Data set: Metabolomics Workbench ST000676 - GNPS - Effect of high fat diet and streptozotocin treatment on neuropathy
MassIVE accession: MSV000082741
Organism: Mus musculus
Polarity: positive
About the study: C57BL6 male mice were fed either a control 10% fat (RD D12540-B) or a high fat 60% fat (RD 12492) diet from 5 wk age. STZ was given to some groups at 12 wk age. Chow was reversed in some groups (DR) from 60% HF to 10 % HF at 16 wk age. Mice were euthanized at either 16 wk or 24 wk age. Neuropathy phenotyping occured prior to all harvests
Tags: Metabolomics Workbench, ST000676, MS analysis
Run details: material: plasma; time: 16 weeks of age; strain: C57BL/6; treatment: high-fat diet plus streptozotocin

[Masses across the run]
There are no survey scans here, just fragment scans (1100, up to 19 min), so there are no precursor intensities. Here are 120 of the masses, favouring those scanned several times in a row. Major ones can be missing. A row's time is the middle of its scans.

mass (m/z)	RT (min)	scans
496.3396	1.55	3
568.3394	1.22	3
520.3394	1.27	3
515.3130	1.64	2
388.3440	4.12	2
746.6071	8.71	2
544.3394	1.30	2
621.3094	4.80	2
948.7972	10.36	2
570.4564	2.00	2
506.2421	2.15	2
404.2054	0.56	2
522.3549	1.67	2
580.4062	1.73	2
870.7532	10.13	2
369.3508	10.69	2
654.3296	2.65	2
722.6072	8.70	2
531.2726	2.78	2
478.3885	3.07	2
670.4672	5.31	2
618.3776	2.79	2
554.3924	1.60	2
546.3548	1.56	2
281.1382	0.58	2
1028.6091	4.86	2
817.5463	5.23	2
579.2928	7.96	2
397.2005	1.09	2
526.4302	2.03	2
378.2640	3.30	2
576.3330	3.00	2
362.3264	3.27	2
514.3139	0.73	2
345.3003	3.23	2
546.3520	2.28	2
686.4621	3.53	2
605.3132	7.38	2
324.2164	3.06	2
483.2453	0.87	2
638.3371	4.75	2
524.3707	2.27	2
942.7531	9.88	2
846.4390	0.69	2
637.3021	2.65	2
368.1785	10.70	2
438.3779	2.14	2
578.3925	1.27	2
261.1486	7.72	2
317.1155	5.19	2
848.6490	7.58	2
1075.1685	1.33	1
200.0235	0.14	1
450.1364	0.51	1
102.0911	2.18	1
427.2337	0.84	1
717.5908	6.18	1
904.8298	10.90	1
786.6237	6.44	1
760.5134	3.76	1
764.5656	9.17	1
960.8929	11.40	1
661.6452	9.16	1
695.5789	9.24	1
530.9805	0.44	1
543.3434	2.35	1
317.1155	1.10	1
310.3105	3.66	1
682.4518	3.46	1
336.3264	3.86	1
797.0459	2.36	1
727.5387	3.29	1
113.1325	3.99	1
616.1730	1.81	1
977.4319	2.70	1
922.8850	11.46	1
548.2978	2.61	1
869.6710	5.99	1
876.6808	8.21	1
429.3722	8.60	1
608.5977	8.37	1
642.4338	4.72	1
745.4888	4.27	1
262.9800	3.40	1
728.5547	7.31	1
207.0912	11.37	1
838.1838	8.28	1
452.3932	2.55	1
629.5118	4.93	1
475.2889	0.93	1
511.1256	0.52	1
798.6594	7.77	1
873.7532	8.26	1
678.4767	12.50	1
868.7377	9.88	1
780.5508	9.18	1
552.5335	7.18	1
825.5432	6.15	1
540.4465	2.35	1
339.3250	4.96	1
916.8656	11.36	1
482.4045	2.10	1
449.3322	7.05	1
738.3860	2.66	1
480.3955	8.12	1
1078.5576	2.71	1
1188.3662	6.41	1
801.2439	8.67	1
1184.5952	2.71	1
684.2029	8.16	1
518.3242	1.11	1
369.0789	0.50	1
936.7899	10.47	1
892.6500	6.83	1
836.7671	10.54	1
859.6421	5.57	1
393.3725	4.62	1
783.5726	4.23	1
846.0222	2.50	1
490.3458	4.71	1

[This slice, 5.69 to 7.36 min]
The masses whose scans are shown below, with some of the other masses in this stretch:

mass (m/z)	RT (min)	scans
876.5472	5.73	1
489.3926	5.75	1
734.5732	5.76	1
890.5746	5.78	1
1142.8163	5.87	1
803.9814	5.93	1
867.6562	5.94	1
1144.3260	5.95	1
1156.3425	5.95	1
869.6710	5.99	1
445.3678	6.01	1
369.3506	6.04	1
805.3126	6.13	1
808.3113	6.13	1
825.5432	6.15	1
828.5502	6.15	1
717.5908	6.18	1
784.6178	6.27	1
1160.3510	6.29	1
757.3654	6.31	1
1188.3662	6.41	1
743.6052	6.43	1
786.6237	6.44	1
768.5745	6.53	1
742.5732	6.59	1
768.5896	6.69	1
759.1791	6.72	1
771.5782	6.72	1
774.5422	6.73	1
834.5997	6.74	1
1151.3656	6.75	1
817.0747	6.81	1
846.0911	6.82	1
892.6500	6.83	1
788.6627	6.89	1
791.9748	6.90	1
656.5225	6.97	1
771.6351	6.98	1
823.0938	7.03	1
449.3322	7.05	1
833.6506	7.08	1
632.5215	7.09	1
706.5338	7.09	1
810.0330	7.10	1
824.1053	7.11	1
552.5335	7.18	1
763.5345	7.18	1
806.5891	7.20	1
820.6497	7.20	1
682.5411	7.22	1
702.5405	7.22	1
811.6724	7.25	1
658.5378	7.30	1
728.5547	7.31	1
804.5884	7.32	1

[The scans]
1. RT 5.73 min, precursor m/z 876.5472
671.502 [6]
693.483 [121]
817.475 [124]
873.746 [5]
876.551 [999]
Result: Ion C50H80NNaO8P+, likely [M+Na]+ of C50H80NO8P; structure open. Confidence 0.91. Class: Glycerophospholipids.
Peaks:
817.475 C47H71NaO8P+
876.551 C50H80NNaO8P+ (precursor)

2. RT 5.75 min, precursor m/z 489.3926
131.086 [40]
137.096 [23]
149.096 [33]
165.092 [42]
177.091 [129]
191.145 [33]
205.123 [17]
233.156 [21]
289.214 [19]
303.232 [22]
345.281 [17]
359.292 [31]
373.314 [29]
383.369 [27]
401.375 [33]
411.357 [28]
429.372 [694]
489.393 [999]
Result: Composition C31H53O4+; not identified further. Confidence 0.98.
Peaks:
131.086 C10H11+
149.096 C10H13O+
165.092 C10H13O2+
177.091 C11H13O2+
359.292 C24H39O2+
401.375 C28H49O+
429.372 C29H49O2+
489.393 C31H53O4+ (precursor)

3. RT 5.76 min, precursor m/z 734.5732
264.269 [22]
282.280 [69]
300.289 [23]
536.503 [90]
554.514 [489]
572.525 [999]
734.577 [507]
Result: Ion C40H80NO10+, likely [M+H]+ of C40H79NO10; structure open. Confidence 1.00. Class: Sphingolipids.
Peaks:
282.280 C18H36NO+
536.503 C34H66NO3+
554.514 C34H68NO4+
572.525 C34H70NO5+
734.577 C40H80NO10+ (precursor)

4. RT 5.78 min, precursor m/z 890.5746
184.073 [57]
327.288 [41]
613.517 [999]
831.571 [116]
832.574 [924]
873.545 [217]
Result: Composition C46H85NO13P+; not identified further. Confidence 0.98. Class: Glycerophospholipids.
Peaks:
184.073 C5H15NO4P+
327.288 C20H39O3+
613.517 C40H69O4+
831.571 C45H84O11P+
873.545 C46H82O13P+

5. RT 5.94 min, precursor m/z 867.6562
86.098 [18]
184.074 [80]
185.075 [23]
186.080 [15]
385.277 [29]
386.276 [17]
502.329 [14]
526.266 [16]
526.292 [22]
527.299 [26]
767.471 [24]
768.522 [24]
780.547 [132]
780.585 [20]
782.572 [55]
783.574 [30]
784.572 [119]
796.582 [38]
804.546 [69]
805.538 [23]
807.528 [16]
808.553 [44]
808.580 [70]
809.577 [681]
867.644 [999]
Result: Best ion formula, uncertain: C49H92N2O8P+.
Peaks:
184.074 C5H15NO4P+
780.547 C44H79NO8P+
782.572 C44H81NO8P+
783.574 C47H80N2O5P+
796.582 C45H83NO8P+
808.580 C46H83NO8P+
809.577 C45H82N2O8P+

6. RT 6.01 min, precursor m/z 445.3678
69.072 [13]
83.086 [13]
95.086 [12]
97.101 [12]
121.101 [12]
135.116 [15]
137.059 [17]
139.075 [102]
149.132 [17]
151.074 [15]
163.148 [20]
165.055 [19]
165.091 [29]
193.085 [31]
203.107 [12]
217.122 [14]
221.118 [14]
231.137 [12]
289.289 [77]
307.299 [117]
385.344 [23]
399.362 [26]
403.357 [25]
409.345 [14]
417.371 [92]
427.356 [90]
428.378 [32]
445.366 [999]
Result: Composition C29H49O3+; not identified further. Confidence 0.98.
Peaks:
83.086 C6H11+
95.086 C7H11+
97.101 C7H13+
121.101 C9H13+
135.116 C10H15+
137.059 C8H9O2+
139.075 C8H11O2+
149.132 C11H17+
151.074 C9H11O2+
163.148 C12H19+
165.055 C9H9O3+
165.091 C10H13O2+
193.085 C11H13O3+
203.107 C13H15O2+
217.122 C14H17O2+
221.118 C13H17O3+
231.137 C15H19O2+
289.289 C21H37+
307.299 C21H39O+
385.344 C27H45O+
399.362 C28H47O+
403.357 C27H47O2+
409.345 C29H45O+
417.371 C28H49O2+
427.356 C29H47O2+
445.366 C29H49O3+ (precursor)

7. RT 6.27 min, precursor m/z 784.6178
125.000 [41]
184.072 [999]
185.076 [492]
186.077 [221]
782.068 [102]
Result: Formula only (level 4): ion C45H87NO7P+; adduct uncertain.
Peaks:
125.000 C2H6O4P+
184.072 C5H15NO4P+

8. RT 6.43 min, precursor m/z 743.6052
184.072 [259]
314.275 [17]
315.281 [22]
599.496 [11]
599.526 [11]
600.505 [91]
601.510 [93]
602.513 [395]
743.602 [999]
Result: SM 37:2;O2, C42H83N2O6P, [M+H]+; sphingomyelin by its class-specific fragments.
Peaks:
184.072 C5H15NO4P+
743.602 C42H84N2O6P+ (precursor)

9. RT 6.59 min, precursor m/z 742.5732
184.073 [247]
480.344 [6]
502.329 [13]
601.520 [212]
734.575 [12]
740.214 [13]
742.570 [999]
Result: ether phosphatidylcholine; PC O-34:3; C42H80NO7P; [M+H]+.
Peaks:
184.073 C5H15NO4P+
502.329 C26H49NO6P+
601.520 C39H69O4+
742.570 C42H81NO7P+ (precursor)

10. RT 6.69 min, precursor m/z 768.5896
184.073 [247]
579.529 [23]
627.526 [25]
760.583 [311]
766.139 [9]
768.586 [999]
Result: Level 3: PC O-36:4 | C44H82NO7P | [M+H]+. Sum composition; the individual chains are not resolved.
Peaks:
184.073 C5H15NO4P+
768.586 C44H83NO7P+ (precursor)

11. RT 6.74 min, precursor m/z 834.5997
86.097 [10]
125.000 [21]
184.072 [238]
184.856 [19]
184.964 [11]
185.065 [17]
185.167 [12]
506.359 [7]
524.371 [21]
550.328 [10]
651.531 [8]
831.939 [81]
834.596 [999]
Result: Fragments are those of a phosphatidylcholine. Mass fits PC 40:6, C48H84NO8P, as [M+H]+.
Peaks:
86.097 C5H12N+
125.000 C2H6O4P+
184.072 C5H15NO4P+
550.328 C30H49NO6P+
834.596 C48H85NO8P+ (precursor)

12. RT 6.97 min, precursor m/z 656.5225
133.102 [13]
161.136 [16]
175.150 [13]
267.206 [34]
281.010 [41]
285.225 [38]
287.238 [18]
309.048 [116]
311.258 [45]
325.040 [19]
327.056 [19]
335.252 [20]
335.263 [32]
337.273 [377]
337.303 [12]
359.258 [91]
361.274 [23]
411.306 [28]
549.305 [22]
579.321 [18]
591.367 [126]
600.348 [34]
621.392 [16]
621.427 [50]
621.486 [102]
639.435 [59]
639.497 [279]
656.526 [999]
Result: diacylglycerol; DG 18:2_20:5; C41H66O5; [M+NH4]+.
Peaks:
287.238 C20H31O+
311.258 C19H35O3+
337.273 C21H37O3+
359.258 C23H35O3+
361.274 C23H37O3+
621.486 C41H65O4+
639.497 C41H67O5+
656.526 C41H70NO5+ (precursor)

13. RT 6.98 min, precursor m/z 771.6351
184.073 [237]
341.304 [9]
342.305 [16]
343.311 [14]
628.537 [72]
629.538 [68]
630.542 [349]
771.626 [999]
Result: Fragments are those of a sphingomyelin. Mass fits SM 39:2;O2, C44H87N2O6P, as [M+H]+.
Peaks:
184.073 C5H15NO4P+

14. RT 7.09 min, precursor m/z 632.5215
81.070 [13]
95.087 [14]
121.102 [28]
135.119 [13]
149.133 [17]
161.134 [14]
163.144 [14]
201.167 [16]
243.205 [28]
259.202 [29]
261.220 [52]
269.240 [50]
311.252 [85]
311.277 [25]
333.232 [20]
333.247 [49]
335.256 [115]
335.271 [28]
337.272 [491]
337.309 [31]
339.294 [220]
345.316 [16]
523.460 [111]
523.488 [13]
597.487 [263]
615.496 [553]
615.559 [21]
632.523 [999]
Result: Composition C39H70NO5+; not identified further. Confidence 1.00. Class: Glycerolipids.
Peaks:
121.102 C9H13+
261.220 C18H29O+
335.256 C21H35O3+
335.271 C25H35+
337.272 C21H37O3+
337.309 C22H41O2+
597.487 C39H65O4+
615.496 C39H67O5+
632.523 C39H70NO5+ (precursor)

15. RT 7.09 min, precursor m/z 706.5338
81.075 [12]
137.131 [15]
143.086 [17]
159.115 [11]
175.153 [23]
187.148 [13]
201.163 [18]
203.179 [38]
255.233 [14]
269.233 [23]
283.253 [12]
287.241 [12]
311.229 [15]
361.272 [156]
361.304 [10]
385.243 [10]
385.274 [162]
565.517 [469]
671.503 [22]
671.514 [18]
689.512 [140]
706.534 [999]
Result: phosphatidylethanolamine; PE 33:0; C38H76NO8P; [M+H]+.
Peaks:
203.179 C15H23+
361.272 C23H37O3+
385.274 C25H37O3+
565.517 C36H69O4+
671.503 C38H72O7P+
689.512 C38H74O8P+
706.534 C38H77NO8P+ (precursor)

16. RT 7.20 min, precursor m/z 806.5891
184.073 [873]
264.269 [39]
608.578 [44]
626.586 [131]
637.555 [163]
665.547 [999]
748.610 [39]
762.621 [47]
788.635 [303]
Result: Best ion formula, uncertain: C43H85NO10P+. Confidence 0.50.
Peaks:
184.073 C5H15NO4P+
608.578 C42H74NO+
626.586 C42H76NO2+
637.555 C36H78O6P+
665.547 C37H78O7P+

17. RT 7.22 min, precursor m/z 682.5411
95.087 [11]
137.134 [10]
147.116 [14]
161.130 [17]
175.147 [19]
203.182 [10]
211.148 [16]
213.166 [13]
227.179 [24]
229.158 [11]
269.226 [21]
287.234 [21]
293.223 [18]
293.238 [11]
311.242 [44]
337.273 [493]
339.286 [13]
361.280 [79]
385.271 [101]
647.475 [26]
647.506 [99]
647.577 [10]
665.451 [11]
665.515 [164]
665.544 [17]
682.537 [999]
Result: Lipid: DG 18:2_22:6 (C43H68O5, [M+NH4]+). Double-bond positions are not determined.
Peaks:
227.179 C17H23+
269.226 C20H29+
337.273 C21H37O3+
385.271 C25H37O3+
647.506 C43H67O4+
665.515 C43H69O5+
682.537 C43H72NO5+ (precursor)

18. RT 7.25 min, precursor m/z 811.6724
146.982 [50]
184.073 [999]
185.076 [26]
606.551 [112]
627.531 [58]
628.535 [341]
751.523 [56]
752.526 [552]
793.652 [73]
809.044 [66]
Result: Ion C47H92N2O6P+, likely [M+H]+ of C47H91N2O6P; structure open. Confidence 0.98.
Peaks:
184.073 C5H15NO4P+
793.652 C47H90N2O5P+

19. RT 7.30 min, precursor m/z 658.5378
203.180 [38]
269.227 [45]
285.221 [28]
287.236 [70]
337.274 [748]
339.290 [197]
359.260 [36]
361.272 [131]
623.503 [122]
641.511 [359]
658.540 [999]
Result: Fragments are those of a diacylglycerol. Mass fits DG 18:2_20:4, C41H68O5, as [M+NH4]+. Chain lengths come from the fragments; sn-positions and double-bond positions are open.
Peaks:
203.180 C15H23+
269.227 C20H29+
287.236 C20H31O+
337.274 C21H37O3+
339.290 C21H39O3+
361.272 C23H37O3+
623.503 C41H67O4+
641.511 C41H69O5+
658.540 C41H72NO5+ (precursor)

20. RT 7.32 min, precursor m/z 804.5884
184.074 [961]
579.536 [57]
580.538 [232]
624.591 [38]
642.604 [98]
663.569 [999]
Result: Formula only (level 4): ion C47H83NO7P+; adduct uncertain.
Peaks:
184.074 C5H15NO4P+
579.536 C37H71O4+
663.569 C45H75O3+

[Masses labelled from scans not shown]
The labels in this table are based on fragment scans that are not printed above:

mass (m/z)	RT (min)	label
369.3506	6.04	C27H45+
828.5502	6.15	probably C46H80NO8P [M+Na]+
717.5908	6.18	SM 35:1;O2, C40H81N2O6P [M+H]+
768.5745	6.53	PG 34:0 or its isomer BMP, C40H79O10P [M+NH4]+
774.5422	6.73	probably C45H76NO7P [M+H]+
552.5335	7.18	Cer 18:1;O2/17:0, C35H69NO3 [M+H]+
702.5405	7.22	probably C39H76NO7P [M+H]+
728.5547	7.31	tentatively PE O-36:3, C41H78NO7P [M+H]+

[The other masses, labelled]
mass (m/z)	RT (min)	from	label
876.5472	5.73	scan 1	probably C50H80NO8P [M+Na]+
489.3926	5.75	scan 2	C31H53O4+
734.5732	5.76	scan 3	probably C40H79NO10 [M+H]+
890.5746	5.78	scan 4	C46H85NO13P+
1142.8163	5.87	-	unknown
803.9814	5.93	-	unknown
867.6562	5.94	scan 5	tentatively C49H92N2O8P+
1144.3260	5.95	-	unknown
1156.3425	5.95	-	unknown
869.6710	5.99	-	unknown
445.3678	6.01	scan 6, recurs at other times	C29H49O3+ (perhaps background, or a peak's tail)
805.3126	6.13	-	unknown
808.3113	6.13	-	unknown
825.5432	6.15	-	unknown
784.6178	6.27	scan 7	C45H87NO7P+
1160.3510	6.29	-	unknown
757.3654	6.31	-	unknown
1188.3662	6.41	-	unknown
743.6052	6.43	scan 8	SM 37:2;O2, C42H83N2O6P [M+H]+
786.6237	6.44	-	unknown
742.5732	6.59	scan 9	PC O-34:3, C42H80NO7P [M+H]+
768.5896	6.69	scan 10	PC O-36:4, C44H82NO7P [M+H]+
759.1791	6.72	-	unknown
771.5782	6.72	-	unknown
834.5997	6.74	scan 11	PC 40:6, C48H84NO8P [M+H]+
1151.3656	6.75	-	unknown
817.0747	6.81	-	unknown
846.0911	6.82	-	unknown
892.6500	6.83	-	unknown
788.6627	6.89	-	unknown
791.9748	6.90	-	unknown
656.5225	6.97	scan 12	DG 18:2_20:5, C41H66O5 [M+NH4]+
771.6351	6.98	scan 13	SM 39:2;O2, C44H87N2O6P [M+H]+
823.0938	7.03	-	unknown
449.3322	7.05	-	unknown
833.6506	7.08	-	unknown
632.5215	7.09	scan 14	C39H70NO5+
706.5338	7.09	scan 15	PE 33:0, C38H76NO8P [M+H]+
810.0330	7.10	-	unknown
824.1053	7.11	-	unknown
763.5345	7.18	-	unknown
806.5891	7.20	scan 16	tentatively C43H85NO10P+
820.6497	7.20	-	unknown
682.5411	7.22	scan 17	DG 18:2_22:6, C43H68O5 [M+NH4]+
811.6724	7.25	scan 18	probably C47H91N2O6P [M+H]+
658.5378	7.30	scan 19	DG 18:2_20:4, C41H68O5 [M+NH4]+
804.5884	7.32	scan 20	C47H83NO7P+